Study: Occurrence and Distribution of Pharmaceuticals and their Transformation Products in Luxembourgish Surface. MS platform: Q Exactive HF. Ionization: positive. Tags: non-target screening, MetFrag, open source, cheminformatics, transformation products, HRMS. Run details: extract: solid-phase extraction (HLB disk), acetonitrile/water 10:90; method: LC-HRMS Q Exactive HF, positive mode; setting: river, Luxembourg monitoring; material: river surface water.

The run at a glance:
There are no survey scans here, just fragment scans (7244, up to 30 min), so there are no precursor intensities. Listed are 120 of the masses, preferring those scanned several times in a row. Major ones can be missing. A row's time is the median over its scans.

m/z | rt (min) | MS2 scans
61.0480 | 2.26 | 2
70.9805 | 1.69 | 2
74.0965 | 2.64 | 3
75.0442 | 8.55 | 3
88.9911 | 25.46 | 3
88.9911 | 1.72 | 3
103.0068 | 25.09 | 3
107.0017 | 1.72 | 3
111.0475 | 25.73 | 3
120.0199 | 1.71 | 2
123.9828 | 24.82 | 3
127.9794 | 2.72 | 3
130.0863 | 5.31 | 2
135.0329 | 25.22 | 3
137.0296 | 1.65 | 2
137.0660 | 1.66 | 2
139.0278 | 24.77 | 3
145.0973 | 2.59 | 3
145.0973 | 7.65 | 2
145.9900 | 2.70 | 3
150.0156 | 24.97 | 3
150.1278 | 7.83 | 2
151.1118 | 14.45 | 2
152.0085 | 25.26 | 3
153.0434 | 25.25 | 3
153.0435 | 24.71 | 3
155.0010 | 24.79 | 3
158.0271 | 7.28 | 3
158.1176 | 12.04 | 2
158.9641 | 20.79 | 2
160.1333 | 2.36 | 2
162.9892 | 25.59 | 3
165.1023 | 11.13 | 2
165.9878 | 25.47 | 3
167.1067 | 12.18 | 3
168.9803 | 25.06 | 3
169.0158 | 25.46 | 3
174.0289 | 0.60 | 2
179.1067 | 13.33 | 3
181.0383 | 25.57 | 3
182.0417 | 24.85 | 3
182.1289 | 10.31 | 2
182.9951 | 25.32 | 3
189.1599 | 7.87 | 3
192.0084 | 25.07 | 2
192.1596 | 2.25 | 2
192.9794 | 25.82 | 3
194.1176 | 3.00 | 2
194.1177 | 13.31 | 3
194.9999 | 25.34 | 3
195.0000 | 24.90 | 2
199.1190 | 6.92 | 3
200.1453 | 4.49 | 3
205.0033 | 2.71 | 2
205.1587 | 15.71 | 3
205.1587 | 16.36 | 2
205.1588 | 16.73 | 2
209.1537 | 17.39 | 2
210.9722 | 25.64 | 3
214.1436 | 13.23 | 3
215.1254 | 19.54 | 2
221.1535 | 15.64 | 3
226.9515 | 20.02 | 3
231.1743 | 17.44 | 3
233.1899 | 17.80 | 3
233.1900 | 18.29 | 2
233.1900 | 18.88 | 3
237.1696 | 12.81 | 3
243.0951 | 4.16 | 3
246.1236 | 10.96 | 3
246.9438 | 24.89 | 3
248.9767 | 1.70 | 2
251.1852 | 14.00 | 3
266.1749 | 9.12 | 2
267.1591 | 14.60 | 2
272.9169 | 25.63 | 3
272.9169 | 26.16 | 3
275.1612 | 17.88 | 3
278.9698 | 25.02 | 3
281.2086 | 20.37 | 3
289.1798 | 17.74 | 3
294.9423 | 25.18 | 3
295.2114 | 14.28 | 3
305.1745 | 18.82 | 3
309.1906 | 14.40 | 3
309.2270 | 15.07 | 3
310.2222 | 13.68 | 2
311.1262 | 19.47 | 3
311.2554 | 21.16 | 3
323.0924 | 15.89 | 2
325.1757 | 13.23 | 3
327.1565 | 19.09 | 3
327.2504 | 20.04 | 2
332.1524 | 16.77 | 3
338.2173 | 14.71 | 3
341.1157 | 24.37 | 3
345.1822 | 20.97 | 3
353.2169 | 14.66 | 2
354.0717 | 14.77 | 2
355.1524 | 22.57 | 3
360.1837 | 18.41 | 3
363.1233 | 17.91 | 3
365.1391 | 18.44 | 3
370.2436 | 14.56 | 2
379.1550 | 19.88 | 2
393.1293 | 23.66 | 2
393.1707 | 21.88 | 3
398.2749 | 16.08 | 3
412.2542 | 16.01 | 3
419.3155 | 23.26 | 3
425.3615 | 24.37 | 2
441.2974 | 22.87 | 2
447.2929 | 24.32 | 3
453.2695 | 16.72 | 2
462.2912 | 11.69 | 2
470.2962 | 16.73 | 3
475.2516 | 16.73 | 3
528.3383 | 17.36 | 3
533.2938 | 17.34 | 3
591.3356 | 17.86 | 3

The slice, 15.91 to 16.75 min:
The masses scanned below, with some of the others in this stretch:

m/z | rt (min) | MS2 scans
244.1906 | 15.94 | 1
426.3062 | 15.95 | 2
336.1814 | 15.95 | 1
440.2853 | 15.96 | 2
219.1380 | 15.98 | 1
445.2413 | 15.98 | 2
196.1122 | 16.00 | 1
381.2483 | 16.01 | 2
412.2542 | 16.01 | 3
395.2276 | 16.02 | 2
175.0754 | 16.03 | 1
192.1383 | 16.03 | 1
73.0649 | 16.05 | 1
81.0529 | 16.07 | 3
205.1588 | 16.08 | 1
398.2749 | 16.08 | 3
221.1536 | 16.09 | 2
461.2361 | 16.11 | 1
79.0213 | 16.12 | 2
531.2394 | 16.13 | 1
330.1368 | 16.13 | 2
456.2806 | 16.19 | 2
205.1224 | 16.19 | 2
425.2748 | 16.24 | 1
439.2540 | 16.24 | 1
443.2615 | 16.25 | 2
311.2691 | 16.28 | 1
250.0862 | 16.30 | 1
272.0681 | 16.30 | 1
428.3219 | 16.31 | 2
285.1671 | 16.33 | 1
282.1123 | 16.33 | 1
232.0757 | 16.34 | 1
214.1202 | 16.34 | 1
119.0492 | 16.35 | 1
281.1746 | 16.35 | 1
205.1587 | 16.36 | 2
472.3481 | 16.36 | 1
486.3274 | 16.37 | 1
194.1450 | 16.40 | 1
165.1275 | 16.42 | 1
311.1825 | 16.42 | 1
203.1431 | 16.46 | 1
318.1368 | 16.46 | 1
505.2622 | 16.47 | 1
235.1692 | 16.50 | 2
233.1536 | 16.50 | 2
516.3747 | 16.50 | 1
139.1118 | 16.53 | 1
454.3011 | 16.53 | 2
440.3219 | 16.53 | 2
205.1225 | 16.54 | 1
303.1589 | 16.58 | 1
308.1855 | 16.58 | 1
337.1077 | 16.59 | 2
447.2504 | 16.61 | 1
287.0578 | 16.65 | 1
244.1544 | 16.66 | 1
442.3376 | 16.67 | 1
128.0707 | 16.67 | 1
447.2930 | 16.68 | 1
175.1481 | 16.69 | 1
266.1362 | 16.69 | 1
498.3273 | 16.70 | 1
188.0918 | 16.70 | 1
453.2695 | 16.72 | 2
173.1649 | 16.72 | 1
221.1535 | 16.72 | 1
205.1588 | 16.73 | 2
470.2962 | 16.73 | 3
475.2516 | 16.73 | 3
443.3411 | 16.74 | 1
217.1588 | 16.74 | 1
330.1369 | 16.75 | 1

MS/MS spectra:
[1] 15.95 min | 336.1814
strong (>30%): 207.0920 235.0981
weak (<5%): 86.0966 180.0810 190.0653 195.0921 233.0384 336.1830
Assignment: Likely N-[[4-[2-(2H-tetrazol-5-yl)phenyl]phenyl]methyl]pentanamide, CCCCC(=O)NCc1ccc(-c2ccccc2-c2nn[nH]n2)cc1 (C19H21N5O, [M+H]+). Estimated probability 0.73.
Possible structures for C19H21N5O [M+H]+ (probability):
N-[[4-[2-(2H-tetrazol-5-yl)phenyl]phenyl]methyl]pentanamide, CCCCC(=O)NCc1ccc(-c2ccccc2-c2nn[nH]n2)cc1 0.73
not listed 0.27
Annotated peaks:
336.1830 precursor
235.0981 C14H11N4+ (*Cc1ccc(-c2ccccc2-c2nn[nH]n2)cc1)
207.0920 C14H11N2+
190.0653 C14H8N+
180.0810 C13H10N+

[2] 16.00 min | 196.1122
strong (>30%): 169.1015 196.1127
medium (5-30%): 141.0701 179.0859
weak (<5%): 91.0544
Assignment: The ion is C14H14N+. Estimated probability 1.00.
Annotated peaks:
196.1127 precursor
179.0859 C14H11+ (NH3 lost)
169.1015 C13H13+ (HCN lost)
141.0701 C11H9+ (C3H5N lost)
91.0544 C7H7+

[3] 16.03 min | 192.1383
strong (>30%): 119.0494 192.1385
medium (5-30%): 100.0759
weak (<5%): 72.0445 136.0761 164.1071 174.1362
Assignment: DEET, CCN(CC)C(=O)c1cccc(C)c1 or a close isomer (C12H17NO, [M+H]+). Estimated probability 0.92.
Possible structures for C12H17NO [M+H]+ (probability):
DEET, CCN(CC)C(=O)c1cccc(C)c1 0.46
not listed 0.54
Annotated peaks:
192.1385 precursor
119.0494 C8H7O+ (C4H11N lost)
100.0759 C5H10NO+ (C7H8 lost)
72.0445 C3H6NO+

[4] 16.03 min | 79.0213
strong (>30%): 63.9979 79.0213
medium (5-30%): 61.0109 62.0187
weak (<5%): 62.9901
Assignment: Dimethyl sulfoxide, C[S+](C)[O-]; C2H6OS, [M+H]+. No standard was run. Estimated probability 0.90.
Possible structures for C2H6OS [M+H]+ (probability):
Dimethyl sulfoxide, C[S+](C)[O-] 0.90
not listed 0.10
Annotated peaks:
79.0213 precursor
61.0109 C2H5S+ (H2O lost)

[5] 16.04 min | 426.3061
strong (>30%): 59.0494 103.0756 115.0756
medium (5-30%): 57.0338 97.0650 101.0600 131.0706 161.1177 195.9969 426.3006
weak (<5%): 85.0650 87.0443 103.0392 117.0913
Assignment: C20H44NO8+; most likely C20H40O8 as [M+NH4]+. No structure assigned. Estimated probability 0.81.
Annotated peaks:
161.1177 C8H17O3+
131.0706 C6H11O3+
115.0756 C6H11O2+
103.0756 C5H11O2+
101.0600 C5H9O2+
97.0650 C6H9O+
59.0494 C3H7O+
57.0338 C3H5O+

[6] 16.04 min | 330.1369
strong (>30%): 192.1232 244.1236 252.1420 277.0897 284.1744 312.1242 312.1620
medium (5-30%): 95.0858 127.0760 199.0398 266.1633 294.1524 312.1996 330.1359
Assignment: Tentative composition C15H24NO5S+. A better scan would help confirm this. Estimated probability 0.86.
Annotated peaks:
330.1359 precursor
277.0897 C15H17O3S+ (2 H2O + NH3 lost)
252.1420 C14H22NOS+ (CH2O4 lost)
192.1232 C8H18NO4+
127.0760 C7H11O2+
95.0858 C7H11+

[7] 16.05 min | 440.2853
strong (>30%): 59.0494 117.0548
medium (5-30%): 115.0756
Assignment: C20H42NO9+; most likely C20H38O9 as [M+NH4]+. No structure assigned. Estimated probability 0.85.
Annotated peaks:
117.0548 C5H9O3+
115.0756 C6H11O2+
59.0494 C3H7O+

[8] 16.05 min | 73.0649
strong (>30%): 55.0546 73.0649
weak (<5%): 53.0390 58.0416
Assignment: C4H9O+; most likely C4H8O as [M+H]+. No structure assigned. Estimated probability 0.95. Class: Organooxygen compounds.
Possible structures for C4H8O [M+H]+ (probability):
Butanone, CCC(C)=O 0.47
2-methylpropanal, CC(C)C=O 0.11
not listed 0.42
Annotated peaks:
73.0649 precursor
55.0546 C4H7+ (H2O lost)

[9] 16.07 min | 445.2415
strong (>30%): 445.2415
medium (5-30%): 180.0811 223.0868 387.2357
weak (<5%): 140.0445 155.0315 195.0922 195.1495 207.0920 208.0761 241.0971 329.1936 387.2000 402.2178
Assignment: Appears at about the same time as scan 7, and the two masses fit one molecule, C20H38O9, as [M+NH4]+ there and [M+Na]+ here. The ion is then C20H38NaO9+.

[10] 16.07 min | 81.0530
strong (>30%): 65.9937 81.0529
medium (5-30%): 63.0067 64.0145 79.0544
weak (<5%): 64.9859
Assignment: Tentative composition C5H6N+. What was isolated is the M+1 isotope of that ion.

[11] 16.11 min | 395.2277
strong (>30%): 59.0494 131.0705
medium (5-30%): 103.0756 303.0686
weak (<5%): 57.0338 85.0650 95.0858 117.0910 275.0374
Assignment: C18H35O9+; most likely C18H34O9 as [M+H]+. No structure assigned. Estimated probability 0.75.
Annotated peaks:
131.0705 C6H11O3+
117.0910 C6H13O2+
103.0756 C5H11O2+
85.0650 C5H9O+
59.0494 C3H7O+

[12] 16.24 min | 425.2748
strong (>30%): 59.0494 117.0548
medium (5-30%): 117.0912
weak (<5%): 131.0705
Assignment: C20H41O9+; most likely C20H40O9 as [M+H]+. No structure assigned. Estimated probability 0.76.
Possible structures for C20H40O9 [M+H]+ (probability):
CC(O)COC(C)COC(C)COC(C)COC(C)COC(C)COCC(=O)O (in silico) 0.08
CC(CO)OCC(C)OCC(C)OCC(C)OCC(C)OCC(C)OCC(=O)O (in silico) 0.07
CC(O)COC(C)COC(C)COC(C)COC(C)COC(C)COC(=O)CO (in silico) 0.03
COC(C)COC(C)COC(C)COC(=O)OCC(C)OCC(C)OCC(C)O 0.03
not listed 0.79
Annotated peaks:
131.0705 C6H11O3+
117.0912 C6H13O2+
117.0548 C5H9O3+
59.0494 C3H7O+

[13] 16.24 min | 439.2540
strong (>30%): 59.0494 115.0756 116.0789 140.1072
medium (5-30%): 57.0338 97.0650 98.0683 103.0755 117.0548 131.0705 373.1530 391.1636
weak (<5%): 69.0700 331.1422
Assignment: C20H39O10+; most likely C20H38O10 as [M+H]+. No structure assigned. This ion alone may not settle the call. Estimated probability 0.84.
Annotated peaks:
131.0705 C6H11O3+
117.0548 C5H9O3+
115.0756 C6H11O2+
103.0755 C5H11O2+
97.0650 C6H9O+
69.0700 C5H9+
59.0494 C3H7O+
57.0338 C3H5O+

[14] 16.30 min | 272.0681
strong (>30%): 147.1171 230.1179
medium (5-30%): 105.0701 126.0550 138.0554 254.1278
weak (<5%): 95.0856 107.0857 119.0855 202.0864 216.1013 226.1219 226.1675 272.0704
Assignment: The ion is C16H11NNaO2+. This ion alone may not settle the call.

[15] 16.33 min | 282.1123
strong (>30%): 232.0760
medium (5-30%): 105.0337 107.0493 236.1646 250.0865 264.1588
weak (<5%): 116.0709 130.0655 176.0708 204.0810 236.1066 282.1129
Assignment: The ion is C17H16NO3+. Estimated probability 0.96.
Annotated peaks:
282.1129 precursor
250.0865 C16H12NO2+ (CH4O lost)
236.1066 C16H14NO+ (CH2O2 lost)
232.0760 C16H10NO+
204.0810 C15H10N+ (C2H6O3 lost)
176.0708 C10H10NO2+
107.0493 C7H7O+
105.0337 C7H5O+

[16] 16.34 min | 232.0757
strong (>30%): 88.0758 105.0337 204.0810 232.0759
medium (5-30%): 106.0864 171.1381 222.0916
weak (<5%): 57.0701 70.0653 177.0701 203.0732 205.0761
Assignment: Likely 2-Cyano-3,3-diphenylacrylic acid, N#CC(C(=O)O)=C(c1ccccc1)c1ccccc1 (C16H11NO2, [M+H-H2O]+). Estimated probability 0.74.
Possible structures for C16H11NO2 [M+H-H2O]+ (probability):
2-Cyano-3,3-diphenylacrylic acid, N#CC(C(=O)O)=C(c1ccccc1)c1ccccc1 0.74
not listed 0.26
Annotated peaks:
232.0759 precursor
204.0810 C15H10N+ (CO lost)
177.0701 C14H9+ (C2HNO lost)
105.0337 C7H5O+

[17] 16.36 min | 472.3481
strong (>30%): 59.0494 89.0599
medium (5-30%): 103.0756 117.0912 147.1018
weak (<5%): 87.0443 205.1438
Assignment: C22H50NO9+; most likely C22H46O9 as [M+NH4]+. No structure assigned. Estimated probability 0.97. Class: Organooxygen compounds.
Annotated peaks:
147.1018 C7H15O3+
117.0912 C6H13O2+
103.0756 C5H11O2+
89.0599 C4H9O2+
87.0443 C4H7O2+
59.0494 C3H7O+

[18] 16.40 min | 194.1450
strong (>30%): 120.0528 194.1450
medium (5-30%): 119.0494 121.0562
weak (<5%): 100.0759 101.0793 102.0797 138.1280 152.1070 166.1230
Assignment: Tentative composition C12H18NO+. What was isolated is the M+2 isotope of that ion.

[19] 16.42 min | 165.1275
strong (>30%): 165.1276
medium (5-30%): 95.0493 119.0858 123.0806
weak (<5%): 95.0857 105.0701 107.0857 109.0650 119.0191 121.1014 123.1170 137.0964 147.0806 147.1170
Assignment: The ion is C11H17O+. Estimated probability 1.00.
Annotated peaks:
165.1276 precursor
147.1170 C11H15+ (H2O lost)
137.0964 C9H13O+ (C2H4 lost)
123.1170 C9H15+ (C2H2O lost)
123.0806 C8H11O+ (C3H6 lost)
121.1014 C9H13+ (C2H4O lost)
119.0858 C9H11+ (C2H6O lost)
109.0650 C7H9O+ (C4H8 lost)
107.0857 C8H11+ (C3H6O lost)
105.0701 C8H9+ (C3H8O lost)
95.0857 C7H11+ (C4H6O lost)
95.0493 C6H7O+ (C5H10 lost)

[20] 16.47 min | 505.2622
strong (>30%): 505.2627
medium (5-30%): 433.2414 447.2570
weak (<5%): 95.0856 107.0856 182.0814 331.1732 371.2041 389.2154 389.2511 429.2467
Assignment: C22H42NaO11+; most likely C22H42O11 as [M+Na]+. No structure assigned. Estimated probability 0.97.
Possible structures for C22H42O11 [M+Na]+ (probability):
C=CCOCCOCCOCCOCCOCCOCCOCCOCCOCCC(=O)O 0.42
CCCCCC(=O)OCCOCCOCCOCCOCCOCCOCCOCC(=O)O 0.17
O=C(O)CCOCCOCCOCCOCCOCCOCCOCCOC1CCCCO1 0.08
not listed 0.33
Annotated peaks:
505.2627 precursor
447.2570 C20H40NaO9+ (C2H2O2 lost)
433.2414 C19H38NaO9+ (C3H4O2 lost)
429.2467 C20H38NaO8+ (C2H4O3 lost)
389.2154 C17H34NaO8+
371.2041 C17H32NaO7+
331.1732 C14H28NaO7+

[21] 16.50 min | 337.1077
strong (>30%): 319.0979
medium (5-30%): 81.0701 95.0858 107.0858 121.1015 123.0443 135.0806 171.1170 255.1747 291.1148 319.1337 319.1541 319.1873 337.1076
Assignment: The ion is best explained as C20H17O5+.
Annotated peaks:
337.1076 precursor
319.0979 C20H15O4+ (H2O lost)
135.0806 C9H11O+
123.0443 C7H7O2+
107.0858 C8H11+
81.0701 C6H9+

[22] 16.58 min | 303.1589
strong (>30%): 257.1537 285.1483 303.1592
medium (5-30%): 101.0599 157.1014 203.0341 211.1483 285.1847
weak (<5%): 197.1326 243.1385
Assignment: The ion is C18H23O4+. Estimated probability 0.98.
Annotated peaks:
303.1592 precursor
285.1483 C18H21O3+ (H2O lost)
257.1537 C17H21O2+ (CH2O2 lost)
211.1483 C16H19+ (C2H4O4 lost)
203.0341 C11H7O4+
157.1014 C12H13+
101.0599 C5H9O2+

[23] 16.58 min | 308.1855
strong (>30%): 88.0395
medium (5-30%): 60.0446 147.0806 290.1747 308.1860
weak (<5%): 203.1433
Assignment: C17H26NO4+; most likely C17H25NO4 as [M+H]+. No structure assigned. Estimated probability 0.98.
Possible structures for C17H25NO4 [M+H]+ (probability):
C=C1CCCC2(C)CC3OC(=O)C(CNCC(=O)O)C3CC12 (in silico) 0.18
not listed 0.82
Annotated peaks:
308.1860 precursor
290.1747 C17H24NO3+ (H2O lost)
203.1433 C14H19O+
147.0806 C10H11O+
88.0395 C3H6NO2+
60.0446 C2H6NO+

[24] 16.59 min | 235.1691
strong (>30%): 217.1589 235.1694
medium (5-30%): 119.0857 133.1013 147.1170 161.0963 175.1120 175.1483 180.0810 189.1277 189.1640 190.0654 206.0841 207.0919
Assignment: The ion is C15H23O2+. Estimated probability 1.00.
Annotated peaks:
235.1694 precursor
217.1589 C15H21O+ (H2O lost)
189.1640 C14H21+ (CH2O2 lost)
189.1277 C13H17O+ (C2H6O lost)
175.1483 C13H19+ (C2H4O2 lost)
175.1120 C12H15O+ (C3H8O lost)
161.0963 C11H13O+ (C4H10O lost)
147.1170 C11H15+ (C4H8O2 lost)
133.1013 C10H13+
119.0857 C9H11+

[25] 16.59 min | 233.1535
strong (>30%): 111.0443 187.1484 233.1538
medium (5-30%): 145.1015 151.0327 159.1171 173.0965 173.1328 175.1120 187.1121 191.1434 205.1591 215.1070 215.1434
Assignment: The ion is C15H21O2+. Estimated probability 1.00.
Annotated peaks:
233.1538 precursor
215.1434 C15H19O+ (H2O lost)
205.1591 C14H21O+ (CO lost)
191.1434 C13H19O+ (C2H2O lost)
187.1484 C14H19+ (CH2O2 lost)
187.1121 C13H15O+ (C2H6O lost)
175.1120 C12H15O+ (C3H6O lost)
173.1328 C13H17+ (C2H4O2 lost)
173.0965 C12H13O+ (C3H8O lost)
159.1171 C12H15+ (C3H6O2 lost)
145.1015 C11H13+ (C4H8O2 lost)
111.0443 C6H7O2+

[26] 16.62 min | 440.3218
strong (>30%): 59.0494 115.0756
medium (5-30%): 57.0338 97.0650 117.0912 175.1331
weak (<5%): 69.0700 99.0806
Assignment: C21H46NO8+; most likely C21H42O8 as [M+NH4]+. No structure assigned. Estimated probability 1.00.
Possible structures for C21H42O8 [M+NH4]+ (probability):
CC(O)COC(C)COC(C)COC(C)COC(C)COC(C)COCC1CO1 (in silico) 0.10
CC(=O)COC(C)COC(C)COC(C)COC(C)COC(C)COC(C)CO (in silico) 0.03
not listed 0.87
Annotated peaks:
175.1331 C9H19O3+
117.0912 C6H13O2+
115.0756 C6H11O2+
99.0806 C6H11O+
97.0650 C6H9O+
69.0700 C5H9+
59.0494 C3H7O+
57.0338 C3H5O+

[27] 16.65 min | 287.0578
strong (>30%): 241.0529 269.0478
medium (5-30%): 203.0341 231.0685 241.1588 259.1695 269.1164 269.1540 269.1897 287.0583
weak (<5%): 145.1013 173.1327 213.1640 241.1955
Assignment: The ion is C15H12ClN2O2+. Estimated probability 0.99.
Annotated peaks:
287.0583 precursor
269.0478 C15H10ClN2O+ (H2O lost)
241.0529 C14H10ClN2+ (CH2O2 lost)
231.0685 C13H12ClN2+ (C2O2 lost)

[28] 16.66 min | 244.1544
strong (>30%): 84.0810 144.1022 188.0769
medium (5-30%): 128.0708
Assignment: The ion is C12H22NO4+. Estimated probability 1.00.
Annotated peaks:
144.1022 C7H14NO2+
128.0708 C6H10NO2+
84.0810 C5H10N+

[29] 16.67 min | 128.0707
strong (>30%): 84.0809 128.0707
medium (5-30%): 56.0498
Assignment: Candidate ion formulas, none certain: C6H10NO2+, score 0.88. If C6H10NO2+: fragment formulas: 84.0809 C5H10N+, 56.0498 C3H6N+. Losses from the precursor: CO2 to 84.0809.

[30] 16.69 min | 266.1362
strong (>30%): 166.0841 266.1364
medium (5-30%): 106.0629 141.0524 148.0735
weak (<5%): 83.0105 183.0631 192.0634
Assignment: Tentatively Icaridin acid, CCC(C)OC(=O)N1CCCCC1CC(=O)O or a related isomer (C12H21NO4, [M+Na]+). Estimated probability 0.58.
Annotated peaks:
266.1364 precursor
192.0634 C8H11NNaO3+ (C4H10O lost)
183.0631 C7H12NaO4+ (C5H9N lost)
166.0841 C7H13NNaO2+
148.0735 C7H11NNaO+
141.0524 C5H10NaO3+
106.0629 C5H9NNa+
83.0105 C2H4NaO2+

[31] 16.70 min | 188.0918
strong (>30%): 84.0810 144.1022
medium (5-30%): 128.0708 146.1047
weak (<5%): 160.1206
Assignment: C8H14NO4+; most likely C8H13NO4 as [M+H]+. No structure assigned. Estimated probability 0.75.
Annotated peaks:
144.1022 C7H14NO2+ (CO2 lost)
128.0708 C6H10NO2+ (C2H4O2 lost)
84.0810 C5H10N+

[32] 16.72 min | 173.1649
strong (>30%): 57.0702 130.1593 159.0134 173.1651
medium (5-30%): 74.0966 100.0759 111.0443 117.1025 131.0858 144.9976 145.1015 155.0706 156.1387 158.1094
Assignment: C9H21N2O+; most likely C9H20N2O as [M+H]+. No structure assigned. Estimated probability 0.99.
Possible structures for C9H20N2O [M+H]+ (probability):
1,1-dibutylurea, CCCCN(CCCC)C(N)=O 0.21
not listed 0.79
Annotated peaks:
173.1651 precursor
156.1387 C9H18NO+ (NH3 lost)
130.1593 C8H20N+ (HNCO lost)
117.1025 C5H13N2O+ (C4H8 lost)
100.0759 C5H10NO+ (C4H11N lost)
74.0966 C4H12N+ (C5H9NO lost)
57.0702 C4H9+

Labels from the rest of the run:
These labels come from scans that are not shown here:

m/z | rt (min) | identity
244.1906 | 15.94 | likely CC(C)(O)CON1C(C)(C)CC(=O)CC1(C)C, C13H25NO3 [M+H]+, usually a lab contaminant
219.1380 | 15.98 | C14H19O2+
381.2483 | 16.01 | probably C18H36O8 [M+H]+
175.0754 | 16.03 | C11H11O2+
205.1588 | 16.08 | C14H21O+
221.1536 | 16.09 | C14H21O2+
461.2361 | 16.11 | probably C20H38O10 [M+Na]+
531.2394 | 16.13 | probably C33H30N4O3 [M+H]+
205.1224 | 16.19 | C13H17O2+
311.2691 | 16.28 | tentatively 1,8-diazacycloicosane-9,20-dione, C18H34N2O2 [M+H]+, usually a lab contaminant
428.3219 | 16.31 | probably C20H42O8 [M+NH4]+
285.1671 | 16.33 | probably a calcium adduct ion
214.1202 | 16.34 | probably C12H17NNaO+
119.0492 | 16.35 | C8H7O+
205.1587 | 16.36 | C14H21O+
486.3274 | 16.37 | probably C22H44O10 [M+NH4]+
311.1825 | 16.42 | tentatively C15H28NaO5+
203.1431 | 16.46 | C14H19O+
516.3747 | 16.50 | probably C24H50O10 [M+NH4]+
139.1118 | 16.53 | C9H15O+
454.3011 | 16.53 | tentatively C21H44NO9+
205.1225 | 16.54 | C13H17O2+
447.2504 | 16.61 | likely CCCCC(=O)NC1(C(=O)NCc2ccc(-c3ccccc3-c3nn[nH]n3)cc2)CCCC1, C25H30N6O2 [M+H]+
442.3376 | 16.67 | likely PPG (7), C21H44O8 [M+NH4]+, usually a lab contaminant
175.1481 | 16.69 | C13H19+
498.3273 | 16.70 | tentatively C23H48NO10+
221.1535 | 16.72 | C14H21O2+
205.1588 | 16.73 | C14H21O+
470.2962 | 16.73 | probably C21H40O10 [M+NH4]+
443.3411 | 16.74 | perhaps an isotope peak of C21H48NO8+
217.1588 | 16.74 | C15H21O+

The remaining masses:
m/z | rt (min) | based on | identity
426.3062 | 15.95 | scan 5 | probably C20H40O8 [M+NH4]+
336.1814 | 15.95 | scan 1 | likely N-[[4-[2-(2H-tetrazol-5-yl)phenyl]phenyl]methyl]pentanamide, C19H21N5O [M+H]+
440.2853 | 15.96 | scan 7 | probably C20H38O9 [M+NH4]+
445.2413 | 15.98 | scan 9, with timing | probably [M+Na]+ of the molecule that gives 440.2853 (C20H38O9)
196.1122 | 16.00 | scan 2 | C14H14N+
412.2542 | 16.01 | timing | probably [M+NH4]+ of the molecule that gives 395.2276 (C18H34O9)
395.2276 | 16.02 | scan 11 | probably C18H34O9 [M+H]+
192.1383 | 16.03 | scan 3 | DEET or an isomer, C12H17NO [M+H]+
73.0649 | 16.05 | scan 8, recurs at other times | probably C4H8O [M+H]+ (perhaps background, or a peak's tail)
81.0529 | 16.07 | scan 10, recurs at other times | perhaps an isotope peak of C5H6N+ (perhaps background, or a peak's tail)
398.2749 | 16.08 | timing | probably [M+NH4]+ of the molecule that gives 381.2483 (C18H36O8)
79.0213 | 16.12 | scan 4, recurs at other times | Dimethyl sulfoxide, C2H6OS [M+H]+, usually a lab contaminant (perhaps background, or a peak's tail)
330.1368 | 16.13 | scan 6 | tentatively C15H24NO5S+
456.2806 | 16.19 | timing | probably [M+NH4]+ of the molecule that gives 439.2540 (C20H38O10)
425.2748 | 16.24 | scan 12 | probably C20H40O9 [M+H]+
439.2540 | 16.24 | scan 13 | probably C20H38O10 [M+H]+
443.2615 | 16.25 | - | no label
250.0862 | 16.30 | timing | probably [M+H]+ of the molecule that gives 232.0757 (likely 2-Cyano-3,3-diphenylacrylic acid)
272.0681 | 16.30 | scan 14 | probably C16H11NNaO2+
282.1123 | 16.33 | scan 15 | C17H16NO3+
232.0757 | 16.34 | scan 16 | likely 2-Cyano-3,3-diphenylacrylic acid, C16H11NO2 [M+H-H2O]+
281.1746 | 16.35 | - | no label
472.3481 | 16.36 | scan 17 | probably C22H46O9 [M+NH4]+
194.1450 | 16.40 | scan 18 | perhaps an isotope peak of C12H18NO+
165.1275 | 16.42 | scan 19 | C11H17O+
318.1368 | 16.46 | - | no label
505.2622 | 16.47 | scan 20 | probably C22H42O11 [M+Na]+
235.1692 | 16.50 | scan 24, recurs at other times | C15H23O2+ (perhaps background, or a peak's tail)
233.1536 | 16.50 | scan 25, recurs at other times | C15H21O2+ (perhaps background, or a peak's tail)
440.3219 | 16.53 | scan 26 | probably C21H42O8 [M+NH4]+
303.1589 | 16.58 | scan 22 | C18H23O4+
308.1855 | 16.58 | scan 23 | probably C17H25NO4 [M+H]+
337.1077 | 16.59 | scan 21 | C20H17O5+
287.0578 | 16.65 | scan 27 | C15H12ClN2O2+
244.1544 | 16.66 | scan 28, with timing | probably [M+H]+ of the molecule that gives 266.1362 (tentatively Icaridin acid or an isomer)
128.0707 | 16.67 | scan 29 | no label
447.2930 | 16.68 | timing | probably [M+Na]+ of the molecule that gives 442.3376 (likely PPG (7)), usually a lab contaminant
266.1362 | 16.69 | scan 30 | tentatively Icaridin acid or an isomer, C12H21NO4 [M+Na]+
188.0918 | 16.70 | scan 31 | probably C8H13NO4 [M+H]+
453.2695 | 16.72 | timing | probably [M+H]+ of the molecule that gives 470.2962 (C21H40O10)
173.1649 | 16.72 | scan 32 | probably C9H20N2O [M+H]+
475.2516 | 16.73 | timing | probably [M+Na]+ of the molecule that gives 470.2962 (C21H40O10)
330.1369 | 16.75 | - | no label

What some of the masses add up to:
- At 15.96 min, 2 masses probably come from one molecule, C20H38O9: 440.2853 [M+NH4]+ and 445.2413 [M+Na]+.
- At 16.01 min, 2 masses probably come from one molecule, C18H36O8: 381.2483 [M+H]+ and 398.2749 [M+NH4]+.
- At 16.02 min, 2 masses probably come from one molecule, C18H34O9: 395.2276 [M+H]+ and 412.2542 [M+NH4]+.
- At 16.24 min, 2 masses probably come from one molecule, C20H38O10: 439.2540 [M+H]+ and 456.2806 [M+NH4]+.
- At 16.34 min, 2 masses probably come from one molecule, likely 2-Cyano-3,3-diphenylacrylic acid (C16H11NO2): 232.0757 [M+H-H2O]+ and 250.0862 [M+H]+.
- At 16.67 min, 2 masses probably come from one molecule, likely PPG (7) (C21H44O8), usually a lab contaminant: 442.3376 [M+NH4]+ and 447.2930 [M+Na]+.
- At 16.69 min, 2 masses probably come from one molecule, tentatively Icaridin acid or an isomer (C12H21NO4): 266.1362 [M+Na]+ and 244.1544 [M+H]+.
- At 16.73 min, 3 masses probably come from one molecule, C21H40O10: 470.2962 [M+NH4]+, 453.2695 [M+H]+ and 475.2516 [M+Na]+.